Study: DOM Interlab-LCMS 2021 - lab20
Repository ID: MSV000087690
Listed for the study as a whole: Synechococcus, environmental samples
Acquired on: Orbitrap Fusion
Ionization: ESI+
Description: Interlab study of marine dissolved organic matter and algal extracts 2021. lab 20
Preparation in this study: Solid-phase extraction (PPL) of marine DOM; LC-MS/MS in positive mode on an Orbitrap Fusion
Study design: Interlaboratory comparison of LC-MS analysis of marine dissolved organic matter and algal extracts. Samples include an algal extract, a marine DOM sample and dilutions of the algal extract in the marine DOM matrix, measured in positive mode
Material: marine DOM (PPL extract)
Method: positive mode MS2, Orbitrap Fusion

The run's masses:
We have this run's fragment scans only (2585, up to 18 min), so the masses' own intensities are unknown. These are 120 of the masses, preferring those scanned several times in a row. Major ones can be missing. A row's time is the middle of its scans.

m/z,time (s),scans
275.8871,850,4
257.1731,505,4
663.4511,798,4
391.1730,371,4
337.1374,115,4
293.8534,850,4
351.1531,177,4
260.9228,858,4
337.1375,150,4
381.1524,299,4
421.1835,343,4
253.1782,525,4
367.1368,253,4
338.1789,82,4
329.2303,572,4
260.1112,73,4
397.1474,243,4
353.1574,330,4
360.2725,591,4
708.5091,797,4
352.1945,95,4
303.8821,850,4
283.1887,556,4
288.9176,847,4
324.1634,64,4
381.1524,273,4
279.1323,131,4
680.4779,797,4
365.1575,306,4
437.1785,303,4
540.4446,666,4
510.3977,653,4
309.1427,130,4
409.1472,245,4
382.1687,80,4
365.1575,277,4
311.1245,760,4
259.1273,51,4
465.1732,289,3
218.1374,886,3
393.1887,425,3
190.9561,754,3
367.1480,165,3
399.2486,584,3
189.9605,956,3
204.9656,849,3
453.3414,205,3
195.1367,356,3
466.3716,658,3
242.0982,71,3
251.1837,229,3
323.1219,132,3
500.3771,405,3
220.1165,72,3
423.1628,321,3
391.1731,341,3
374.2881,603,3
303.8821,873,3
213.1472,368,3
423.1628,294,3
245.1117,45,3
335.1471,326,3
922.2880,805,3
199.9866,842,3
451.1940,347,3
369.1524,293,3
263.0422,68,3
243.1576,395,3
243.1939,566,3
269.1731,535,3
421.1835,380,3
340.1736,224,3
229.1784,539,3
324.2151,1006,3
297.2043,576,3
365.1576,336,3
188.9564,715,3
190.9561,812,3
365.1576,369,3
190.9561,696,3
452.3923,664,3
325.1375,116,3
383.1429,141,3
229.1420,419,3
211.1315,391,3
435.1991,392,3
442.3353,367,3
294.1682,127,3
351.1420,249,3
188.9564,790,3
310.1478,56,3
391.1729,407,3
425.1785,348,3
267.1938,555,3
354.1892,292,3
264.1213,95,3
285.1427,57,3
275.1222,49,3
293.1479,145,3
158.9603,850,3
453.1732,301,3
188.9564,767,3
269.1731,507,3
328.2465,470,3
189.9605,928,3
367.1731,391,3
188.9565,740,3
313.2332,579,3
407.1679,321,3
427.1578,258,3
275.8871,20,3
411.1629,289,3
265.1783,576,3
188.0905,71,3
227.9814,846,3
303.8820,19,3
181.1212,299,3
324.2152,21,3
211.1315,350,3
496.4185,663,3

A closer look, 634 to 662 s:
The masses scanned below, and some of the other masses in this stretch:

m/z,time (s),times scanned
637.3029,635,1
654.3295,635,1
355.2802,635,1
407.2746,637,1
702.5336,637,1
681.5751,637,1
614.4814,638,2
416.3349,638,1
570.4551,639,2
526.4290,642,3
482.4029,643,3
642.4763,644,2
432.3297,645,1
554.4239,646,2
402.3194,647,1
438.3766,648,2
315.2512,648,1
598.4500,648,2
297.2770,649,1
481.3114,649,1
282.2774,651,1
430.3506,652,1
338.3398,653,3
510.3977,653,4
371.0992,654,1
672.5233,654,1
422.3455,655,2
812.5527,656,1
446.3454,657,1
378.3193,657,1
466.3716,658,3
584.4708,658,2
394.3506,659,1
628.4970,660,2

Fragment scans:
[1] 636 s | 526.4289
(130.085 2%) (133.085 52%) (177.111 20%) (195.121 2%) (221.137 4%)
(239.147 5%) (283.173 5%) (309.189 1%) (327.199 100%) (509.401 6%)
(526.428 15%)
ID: Ion C27H60NO8+, likely [M+NH4]+ of C27H56O8; structure open. (p = 0.91). Likely class: Organooxygen compounds.
Annotated peaks: 239.147 C10H23O6+; 283.173 C12H27O7+; 327.199 C14H31O8+; 509.401 C27H57O8+ loss of NH3; 526.428 precursor

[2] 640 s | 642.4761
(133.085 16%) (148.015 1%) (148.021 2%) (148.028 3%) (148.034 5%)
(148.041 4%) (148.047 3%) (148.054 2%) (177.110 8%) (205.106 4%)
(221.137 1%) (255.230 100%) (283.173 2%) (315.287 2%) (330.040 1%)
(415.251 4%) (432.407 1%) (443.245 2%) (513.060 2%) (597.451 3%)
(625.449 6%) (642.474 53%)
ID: By mass alone: 133.085 C6H13O3+. Possible markers: 133.085 (polyethylene glycol unit).

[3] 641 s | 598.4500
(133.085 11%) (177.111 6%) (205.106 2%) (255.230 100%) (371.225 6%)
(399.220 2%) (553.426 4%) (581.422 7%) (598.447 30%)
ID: Likely CCCCCCCCCCCCCC(=O)OCCOCCOCCOCCOCCOCCOCCOCCO or a close isomer (C30H60O10, [M+NH4]+). (p = 0.72). Likely class: Fatty Acyls.
Annotated peaks: 133.085 C6H13O3+; 177.111 C8H17O4+; 255.230 C16H31O2+; 371.225 C16H35O9+; 581.422 C30H61O10+ loss of NH3; 598.447 precursor

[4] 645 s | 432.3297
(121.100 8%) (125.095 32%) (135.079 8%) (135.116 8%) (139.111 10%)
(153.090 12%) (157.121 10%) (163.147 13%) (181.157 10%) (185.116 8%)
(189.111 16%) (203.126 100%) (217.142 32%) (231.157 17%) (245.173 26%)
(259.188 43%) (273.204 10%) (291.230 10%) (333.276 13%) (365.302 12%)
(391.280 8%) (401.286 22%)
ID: Composition C23H46NO6+; not identified further. (p = 0.97).
Annotated peaks: 121.100 C9H13+; 125.095 C8H13O+; 135.079 C9H11O+; 135.116 C10H15+; 139.111 C9H15O+; 153.090 C9H13O2+; 157.121 C9H17O2+; 163.147 C12H19+; 181.157 C12H21O+; 185.116 C10H17O3+; 189.111 C9H17O4+; 203.126 C10H19O4+; 217.142 C11H21O4+; 231.157 C12H23O4+; 245.173 C13H25O4+; 259.188 C14H27O4+; 273.204 C15H29O4+; 333.276 C22H37O2+; 401.286 C22H41O6+ loss of CH5N

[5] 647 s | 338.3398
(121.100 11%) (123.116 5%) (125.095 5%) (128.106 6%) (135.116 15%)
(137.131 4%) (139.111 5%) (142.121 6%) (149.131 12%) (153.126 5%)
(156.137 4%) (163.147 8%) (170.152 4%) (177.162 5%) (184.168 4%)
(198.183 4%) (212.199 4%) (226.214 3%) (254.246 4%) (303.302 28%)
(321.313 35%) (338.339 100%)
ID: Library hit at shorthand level: FA 22:1 amide | C22H43NO | [M+H]+. Compound class: fatty acid amide.
Annotated peaks: 121.100 C9H13+; 123.116 C9H15+; 128.106 C7H14NO+; 135.116 C10H15+; 137.131 C10H17+; 139.111 C9H15O+; 142.121 C8H16NO+; 149.131 C11H17+; 153.126 C10H17O+; 156.137 C9H18NO+; 163.147 C12H19+; 170.152 C10H20NO+; 177.162 C13H21+; 184.168 C11H22NO+; 198.183 C12H24NO+; 212.199 C13H26NO+; 226.214 C14H28NO+; 254.246 C16H32NO+ loss of C6H12; 303.302 C22H39+ loss of H2O + NH3; 321.313 C22H41O+ loss of NH3; 338.339 precursor

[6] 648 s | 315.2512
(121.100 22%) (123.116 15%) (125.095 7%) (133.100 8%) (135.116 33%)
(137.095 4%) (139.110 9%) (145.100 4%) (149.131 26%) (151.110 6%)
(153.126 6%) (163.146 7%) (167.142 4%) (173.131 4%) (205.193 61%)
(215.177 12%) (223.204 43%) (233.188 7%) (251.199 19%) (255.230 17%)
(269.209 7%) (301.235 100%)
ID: Ion C18H35O4+, likely [M+H]+ of C18H34O4; structure open. (p = 0.92).
Annotated peaks: 121.100 C9H13+; 123.116 C9H15+; 125.095 C8H13O+; 133.100 C10H13+; 135.116 C10H15+; 137.095 C9H13O+; 139.110 C9H15O+; 145.100 C11H13+; 149.131 C11H17+; 151.110 C10H15O+; 153.126 C10H17O+; 163.146 C12H19+; 167.142 C11H19O+; 205.193 C15H25+; 215.177 C16H23+; 223.204 C15H27O+ loss of C3H8O3; 233.188 C16H25O+; 251.199 C16H27O2+; 255.230 C16H31O2+ loss of C2H4O2; 269.209 C16H29O3+ loss of C2H6O; 301.235 C17H33O4+ loss of CH2

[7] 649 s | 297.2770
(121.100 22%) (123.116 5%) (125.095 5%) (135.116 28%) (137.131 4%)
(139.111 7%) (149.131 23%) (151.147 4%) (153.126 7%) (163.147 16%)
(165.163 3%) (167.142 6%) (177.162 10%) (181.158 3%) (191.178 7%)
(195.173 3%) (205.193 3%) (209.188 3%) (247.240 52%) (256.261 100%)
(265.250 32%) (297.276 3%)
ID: Composition C19H37O2+; not identified further. (p = 0.97). Likely class: Fatty Acyls.
Annotated peaks: 121.100 C9H13+; 123.116 C9H15+; 125.095 C8H13O+; 135.116 C10H15+; 139.111 C9H15O+; 149.131 C11H17+; 151.147 C11H19+; 153.126 C10H17O+; 163.147 C12H19+; 167.142 C11H19O+; 247.240 C18H31+; 265.250 C18H33O+ loss of CH4O; 297.276 precursor

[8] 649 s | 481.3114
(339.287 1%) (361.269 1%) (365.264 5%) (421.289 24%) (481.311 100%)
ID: Ion C25H46NaO7+, likely [M+Na]+ of C25H46O7; structure open. (p = 1.00). Likely class: Fatty Acyls.
Annotated peaks: 365.264 C20H38NaO4+; 421.289 C23H42NaO5+ loss of C2H4O2; 481.311 precursor
Chance of each structure for C25H46O7 [M+Na]+: CCCCCCCCCCCCCCCC(CC(=O)OC(CO)COC(C)=O)OC(C)=O (0.10); other (0.90)

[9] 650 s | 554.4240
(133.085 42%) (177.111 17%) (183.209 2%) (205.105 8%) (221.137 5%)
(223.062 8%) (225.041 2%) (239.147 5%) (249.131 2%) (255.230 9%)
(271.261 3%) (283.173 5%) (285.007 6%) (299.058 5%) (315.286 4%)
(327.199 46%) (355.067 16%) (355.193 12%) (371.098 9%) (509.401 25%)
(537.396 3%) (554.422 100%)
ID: Tentatively CCCCCCCCCCCCCC(=O)OCCOCCOCCOCCOCCOCCOCCO or a related isomer (C28H56O9, [M+NH4]+). This scan alone may not settle the call. (p = 0.57).
Annotated peaks: 133.085 C6H13O3+; 177.111 C8H17O4+; 183.209 C13H27+; 205.105 C9H17O5+; 221.137 C10H21O5+; 239.147 C10H23O6+; 249.131 C11H21O6+; 255.230 C16H31O2+; 271.261 C17H35O2+; 283.173 C12H27O7+; 315.286 C19H39O3+; 327.199 C14H31O8+; 355.193 C15H31O9+; 509.401 C27H57O8+ loss of CH3NO; 537.396 C28H57O9+ loss of NH3; 554.422 precursor

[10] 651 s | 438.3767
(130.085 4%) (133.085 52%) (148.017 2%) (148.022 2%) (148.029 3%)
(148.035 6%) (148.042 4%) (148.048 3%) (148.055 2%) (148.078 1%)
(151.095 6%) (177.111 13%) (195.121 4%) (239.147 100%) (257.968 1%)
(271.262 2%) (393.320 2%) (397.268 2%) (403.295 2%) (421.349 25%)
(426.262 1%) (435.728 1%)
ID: Ion C23H52NO6+, likely [M+NH4]+ of C23H48O6; structure open. (p = 0.91). Likely class: Organooxygen compounds.
Annotated peaks: 151.095 C6H15O4+; 195.121 C8H19O5+; 239.147 C10H23O6+; 421.349 C23H49O6+ loss of NH3
Chance of each structure for C23H48O6 [M+NH4]+: 2-[2-[2-[2-(2-tridecoxyethoxy)ethoxy]ethoxy]ethoxy]ethanol, CCCCCCCCCCCCCOCCOCCOCCOCCOCCO (0.16); CCCCCCCCCCCC(C)OCCOCCOCCOCCOCCO (in silico) (0.12); other (0.72)

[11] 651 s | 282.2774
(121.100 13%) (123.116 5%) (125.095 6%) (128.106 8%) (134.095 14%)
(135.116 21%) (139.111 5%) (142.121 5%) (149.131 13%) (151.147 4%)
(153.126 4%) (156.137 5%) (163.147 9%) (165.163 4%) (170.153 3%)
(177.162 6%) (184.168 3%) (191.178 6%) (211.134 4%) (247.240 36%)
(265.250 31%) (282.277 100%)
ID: A weak lead: FA 18:1 amide, C18H35NO, [M+H]+. (p = 0.56).
Annotated peaks: 121.100 C9H13+; 123.116 C9H15+; 125.095 C8H13O+; 128.106 C7H14NO+; 135.116 C10H15+; 139.111 C9H15O+; 142.121 C8H16NO+; 149.131 C11H17+; 151.147 C11H19+; 153.126 C10H17O+; 156.137 C9H18NO+; 165.163 C12H21+; 170.153 C10H20NO+; 184.168 C11H22NO+ loss of C7H14; 247.240 C18H31+ loss of H2O + NH3; 265.250 C18H33O+ loss of NH3; 282.277 precursor

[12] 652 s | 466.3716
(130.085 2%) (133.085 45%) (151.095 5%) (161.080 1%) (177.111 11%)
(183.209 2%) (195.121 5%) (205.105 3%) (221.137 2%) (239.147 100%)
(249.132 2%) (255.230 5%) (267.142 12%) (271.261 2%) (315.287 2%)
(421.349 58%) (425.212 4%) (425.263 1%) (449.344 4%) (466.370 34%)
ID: Ion C24H52NO7+, likely [M+NH4]+ of C24H48O7; structure open. (p = 0.71).
Annotated peaks: 151.095 C6H15O4+; 195.121 C8H19O5+; 239.147 C10H23O6+; 255.230 C16H31O2+; 267.142 C11H23O7+; 421.349 C23H49O6+ loss of CH3NO; 466.370 precursor

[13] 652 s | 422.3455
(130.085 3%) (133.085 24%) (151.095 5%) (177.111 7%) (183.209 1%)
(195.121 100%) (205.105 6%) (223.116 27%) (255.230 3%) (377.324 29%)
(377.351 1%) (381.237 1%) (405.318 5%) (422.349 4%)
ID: Ion formula probably C22H48NO6+. (p = 0.62).
Annotated peaks: 151.095 C6H15O4+; 195.121 C8H19O5+; 205.105 C9H17O5+; 223.116 C9H19O6+; 377.324 C21H45O5+ loss of CH3NO; 405.318 C22H45O6+ loss of NH3; 422.349 precursor

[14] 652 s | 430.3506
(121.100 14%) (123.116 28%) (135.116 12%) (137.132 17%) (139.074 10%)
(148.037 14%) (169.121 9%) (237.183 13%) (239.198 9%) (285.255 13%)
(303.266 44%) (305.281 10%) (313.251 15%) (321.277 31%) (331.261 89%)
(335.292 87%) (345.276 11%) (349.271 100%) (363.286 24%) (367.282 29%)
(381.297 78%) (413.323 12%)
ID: Ion C24H48NO5+, likely [M+NH4]+ of C24H44O5; structure open. (p = 0.98).
Annotated peaks: 121.100 C9H13+; 123.116 C9H15+; 135.116 C10H15+; 137.132 C10H17+; 139.074 C8H11O2+; 169.121 C10H17O2+; 239.198 C15H27O2+; 285.255 C21H33+; 303.266 C21H35O+; 305.281 C21H37O+; 313.251 C22H33O+; 321.277 C21H37O2+; 331.261 C22H35O2+; 335.292 C22H39O2+; 345.276 C23H37O2+; 349.271 C22H37O3+; 363.286 C23H39O3+; 367.282 C22H39O4+; 381.297 C23H41O4+; 413.323 C24H45O5+ loss of NH3

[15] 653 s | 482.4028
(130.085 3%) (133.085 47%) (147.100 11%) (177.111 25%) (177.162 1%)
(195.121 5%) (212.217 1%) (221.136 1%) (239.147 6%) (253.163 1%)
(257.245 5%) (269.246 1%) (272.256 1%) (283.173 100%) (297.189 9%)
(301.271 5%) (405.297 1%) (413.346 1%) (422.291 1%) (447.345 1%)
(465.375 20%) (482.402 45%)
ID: Ion C25H56NO7+, likely [M+NH4]+ of C25H52O7; structure open. (p = 0.86).
Annotated peaks: 147.100 C7H15O3+; 195.121 C8H19O5+; 239.147 C10H23O6+; 257.245 C16H33O2+; 283.173 C12H27O7+; 297.189 C13H29O7+; 465.375 C25H53O7+ loss of NH3; 482.402 precursor
Chance of each structure for C25H52O7 [M+NH4]+: CCCCCCCCCCCCCOCCOCCOCCOCCOCCOCCO (0.24); CCCCCCCCCCCC(C)OCCOCCOCCOCCOCCOCCO (in silico) (0.08); other (0.68)

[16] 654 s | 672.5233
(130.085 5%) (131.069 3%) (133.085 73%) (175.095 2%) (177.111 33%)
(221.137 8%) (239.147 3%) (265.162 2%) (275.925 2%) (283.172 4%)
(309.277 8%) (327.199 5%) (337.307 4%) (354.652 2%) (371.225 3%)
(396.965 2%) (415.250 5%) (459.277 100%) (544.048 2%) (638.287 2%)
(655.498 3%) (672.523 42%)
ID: Ion formula probably C34H74NO11+. (p = 0.53).
Annotated peaks: 133.085 C6H13O3+; 177.111 C8H17O4+; 221.137 C10H21O5+; 309.277 C20H37O2+; 327.199 C14H31O8+; 415.250 C18H39O10+; 459.277 C20H43O11+; 672.523 precursor

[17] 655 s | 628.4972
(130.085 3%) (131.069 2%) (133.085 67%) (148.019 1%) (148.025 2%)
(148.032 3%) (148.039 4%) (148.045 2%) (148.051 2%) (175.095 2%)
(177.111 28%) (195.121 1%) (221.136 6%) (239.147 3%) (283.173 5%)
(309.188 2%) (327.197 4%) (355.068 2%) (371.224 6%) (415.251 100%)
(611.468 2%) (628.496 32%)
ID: Ion C32H70NO10+, likely [M+NH4]+ of C32H66O10; structure open. (p = 0.76). Likely class: Organooxygen compounds.
Annotated peaks: 133.085 C6H13O3+; 177.111 C8H17O4+; 221.136 C10H21O5+; 283.173 C12H27O7+; 371.224 C16H35O9+; 415.251 C18H39O10+; 628.496 precursor
Chance of each structure for C32H66O10 [M+NH4]+: CCCCCCCCCCCCCCOCCOCCOCCOCCOCCOCCOCCOCCOCCO (0.51); other (0.49)

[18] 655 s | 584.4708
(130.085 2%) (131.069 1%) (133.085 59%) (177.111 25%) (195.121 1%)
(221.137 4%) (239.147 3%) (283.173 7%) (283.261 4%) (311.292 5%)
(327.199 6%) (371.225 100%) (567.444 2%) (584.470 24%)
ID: Ion formula probably C30H66NO9+. (p = 0.66). Likely class: Organooxygen compounds.
Annotated peaks: 133.085 C6H13O3+; 177.111 C8H17O4+; 283.173 C12H27O7+; 311.292 C20H39O2+; 327.199 C14H31O8+; 371.225 C16H35O9+; 584.470 precursor
Chance of each structure for C30H62O9 [M+NH4]+: CCCCCCCCCCCCCCOCCOCCOCCOCCOCCOCCOCCOCCO (0.47); other (0.53)

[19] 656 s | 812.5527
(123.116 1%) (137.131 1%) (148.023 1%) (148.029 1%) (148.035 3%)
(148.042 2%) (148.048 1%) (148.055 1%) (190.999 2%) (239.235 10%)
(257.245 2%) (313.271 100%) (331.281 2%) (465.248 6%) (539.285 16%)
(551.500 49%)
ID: [M+NH4]+ of SQDG 16:0_16:0, C41H78O12S (rule-based lipid annotation).
Annotated peaks: 239.235 C16H31O+; 313.271 C19H37O3+; 465.248 C22H41O8S+; 539.285 C25H47O10S+; 551.500 C35H67O4+

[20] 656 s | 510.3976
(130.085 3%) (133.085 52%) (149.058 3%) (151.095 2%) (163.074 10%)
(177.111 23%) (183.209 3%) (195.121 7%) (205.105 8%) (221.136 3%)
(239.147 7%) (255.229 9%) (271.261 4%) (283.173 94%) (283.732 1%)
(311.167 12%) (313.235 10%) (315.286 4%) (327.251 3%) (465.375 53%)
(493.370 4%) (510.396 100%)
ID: Precursor loses CH3NO to 465.375. By mass alone: 133.085 C6H13O3+. Possible markers: 133.085 (polyethylene glycol unit). Formula candidates: C26H56NO8+, score 0.42.

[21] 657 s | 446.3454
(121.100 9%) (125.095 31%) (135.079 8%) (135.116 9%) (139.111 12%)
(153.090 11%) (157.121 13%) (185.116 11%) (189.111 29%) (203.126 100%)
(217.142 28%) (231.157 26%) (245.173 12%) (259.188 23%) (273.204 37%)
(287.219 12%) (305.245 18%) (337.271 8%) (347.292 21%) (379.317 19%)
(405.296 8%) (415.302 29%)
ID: Ion C24H48NO6+, likely [M+NH4]+ of C24H44O6; structure open. (p = 0.84).
Annotated peaks: 121.100 C9H13+; 125.095 C8H13O+; 135.079 C9H11O+; 135.116 C10H15+; 139.111 C9H15O+; 153.090 C9H13O2+; 157.121 C9H17O2+; 185.116 C10H17O3+; 189.111 C9H17O4+; 203.126 C10H19O4+; 217.142 C11H21O4+; 231.157 C12H23O4+; 245.173 C13H25O4+; 259.188 C14H27O4+; 273.204 C15H29O4+; 287.219 C16H31O4+; 337.271 C21H37O3+; 347.292 C23H39O2+; 415.302 C23H43O6+ loss of CH5N

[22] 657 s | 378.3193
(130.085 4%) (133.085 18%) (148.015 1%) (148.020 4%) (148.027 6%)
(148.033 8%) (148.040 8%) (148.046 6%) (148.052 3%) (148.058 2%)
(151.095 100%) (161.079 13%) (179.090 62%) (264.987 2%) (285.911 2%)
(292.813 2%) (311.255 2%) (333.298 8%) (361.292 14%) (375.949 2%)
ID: Ion C20H44NO5+, likely [M+NH4]+ of C20H40O5; structure open. (p = 0.74).
Annotated peaks: 151.095 C6H15O4+; 161.079 C7H13O4+; 179.090 C7H15O5+; 333.298 C19H41O4+ loss of CH3NO; 361.292 C20H41O5+ loss of NH3

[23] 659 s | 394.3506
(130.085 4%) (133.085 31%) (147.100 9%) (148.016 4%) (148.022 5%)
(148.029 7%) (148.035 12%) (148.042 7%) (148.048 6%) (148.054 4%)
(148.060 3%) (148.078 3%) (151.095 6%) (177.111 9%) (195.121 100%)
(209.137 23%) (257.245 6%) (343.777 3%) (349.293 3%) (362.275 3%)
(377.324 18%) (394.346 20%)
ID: Ion C21H48NO5+, likely [M+NH4]+ of C21H44O5; structure open. (p = 0.80). Likely class: Organooxygen compounds.
Annotated peaks: 147.100 C7H15O3+; 151.095 C6H15O4+; 195.121 C8H19O5+; 209.137 C9H21O5+; 377.324 C21H45O5+ loss of NH3; 394.346 precursor
Chance of each structure for C21H44O5 [M+NH4]+: 2-[2-[2-(2-tridecoxyethoxy)ethoxy]ethoxy]ethanol, CCCCCCCCCCCCCOCCOCCOCCOCCO (0.38); other (0.62)

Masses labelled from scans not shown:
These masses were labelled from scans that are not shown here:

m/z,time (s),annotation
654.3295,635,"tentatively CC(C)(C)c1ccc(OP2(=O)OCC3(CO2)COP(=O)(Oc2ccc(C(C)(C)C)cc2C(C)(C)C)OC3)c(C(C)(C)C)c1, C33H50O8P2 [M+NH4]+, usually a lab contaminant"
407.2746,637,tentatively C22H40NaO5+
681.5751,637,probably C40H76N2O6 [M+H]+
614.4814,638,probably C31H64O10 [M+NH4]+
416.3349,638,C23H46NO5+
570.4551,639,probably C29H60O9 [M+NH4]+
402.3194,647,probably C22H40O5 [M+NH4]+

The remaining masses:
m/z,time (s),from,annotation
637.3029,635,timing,"probably [M+H]+ of the molecule that gives 654.3295 (C33H50O8P2), usually a lab contaminant"
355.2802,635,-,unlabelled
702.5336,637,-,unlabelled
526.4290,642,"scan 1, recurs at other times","probably C27H56O8 [M+NH4]+ (perhaps background, or a peak's tail)"
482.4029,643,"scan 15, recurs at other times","probably C25H52O7 [M+NH4]+ (perhaps background, or a peak's tail)"
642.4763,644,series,"likely an ethoxylated polymer, one of a series 44.026 Da apart in neutral mass"
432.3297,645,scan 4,C23H46NO6+
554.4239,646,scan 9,"tentatively CCCCCCCCCCCCCC(=O)OCCOCCOCCOCCOCCOCCOCCO or an isomer, C28H56O9 [M+NH4]+, usually a lab contaminant"
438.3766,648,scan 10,probably C23H48O6 [M+NH4]+
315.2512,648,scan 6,probably C18H34O4 [M+H]+
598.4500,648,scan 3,"likely CCCCCCCCCCCCCC(=O)OCCOCCOCCOCCOCCOCCOCCOCCO or an isomer, C30H60O10 [M+NH4]+, usually a lab contaminant"
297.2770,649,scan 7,C19H37O2+
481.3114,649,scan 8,probably C25H46O7 [M+Na]+
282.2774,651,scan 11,"tentatively FA 18:1 amide, C18H35NO [M+H]+, usually a lab contaminant"
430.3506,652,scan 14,probably C24H44O5 [M+NH4]+
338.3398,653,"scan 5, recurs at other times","putatively FA 22:1 amide, C22H43NO [M+H]+, usually a lab contaminant (perhaps background, or a peak's tail)"
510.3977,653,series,"likely an ethoxylated polymer, one of a series 44.026 Da apart in neutral mass"
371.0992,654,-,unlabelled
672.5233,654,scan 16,"tentatively C34H74NO11+, in a PEG-type series, so probably a contaminant"
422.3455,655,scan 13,"tentatively C22H48NO6+, in a PEG-type series, so probably a contaminant"
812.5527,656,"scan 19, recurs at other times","SQDG 16:0_16:0, C41H78O12S [M+NH4]+ (perhaps background, or a peak's tail)"
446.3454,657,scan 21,probably C24H44O6 [M+NH4]+
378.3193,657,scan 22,"probably C20H40O5 [M+NH4]+, in a PEG-type series, so probably a contaminant"
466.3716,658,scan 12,"probably C24H48O7 [M+NH4]+, in a PEG-type series, so probably a contaminant"
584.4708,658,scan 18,"tentatively C30H66NO9+, in a PEG-type series, so probably a contaminant"
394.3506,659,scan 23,probably C21H44O5 [M+NH4]+
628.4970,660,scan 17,"probably C32H66O10 [M+NH4]+, in a PEG-type series, so probably a contaminant"

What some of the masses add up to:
- At 635 s, 2 masses probably come from one molecule, tentatively CC(C)(C)c1ccc(OP2(=O)OCC3(CO2)COP(=O)(Oc2ccc(C(C)(C)C)cc2C(C)(C)C)OC3)c(C(C)(C)C)c1 (C33H50O8P2), usually a lab contaminant: 654.3295 [M+NH4]+ and 637.3029 [M+H]+.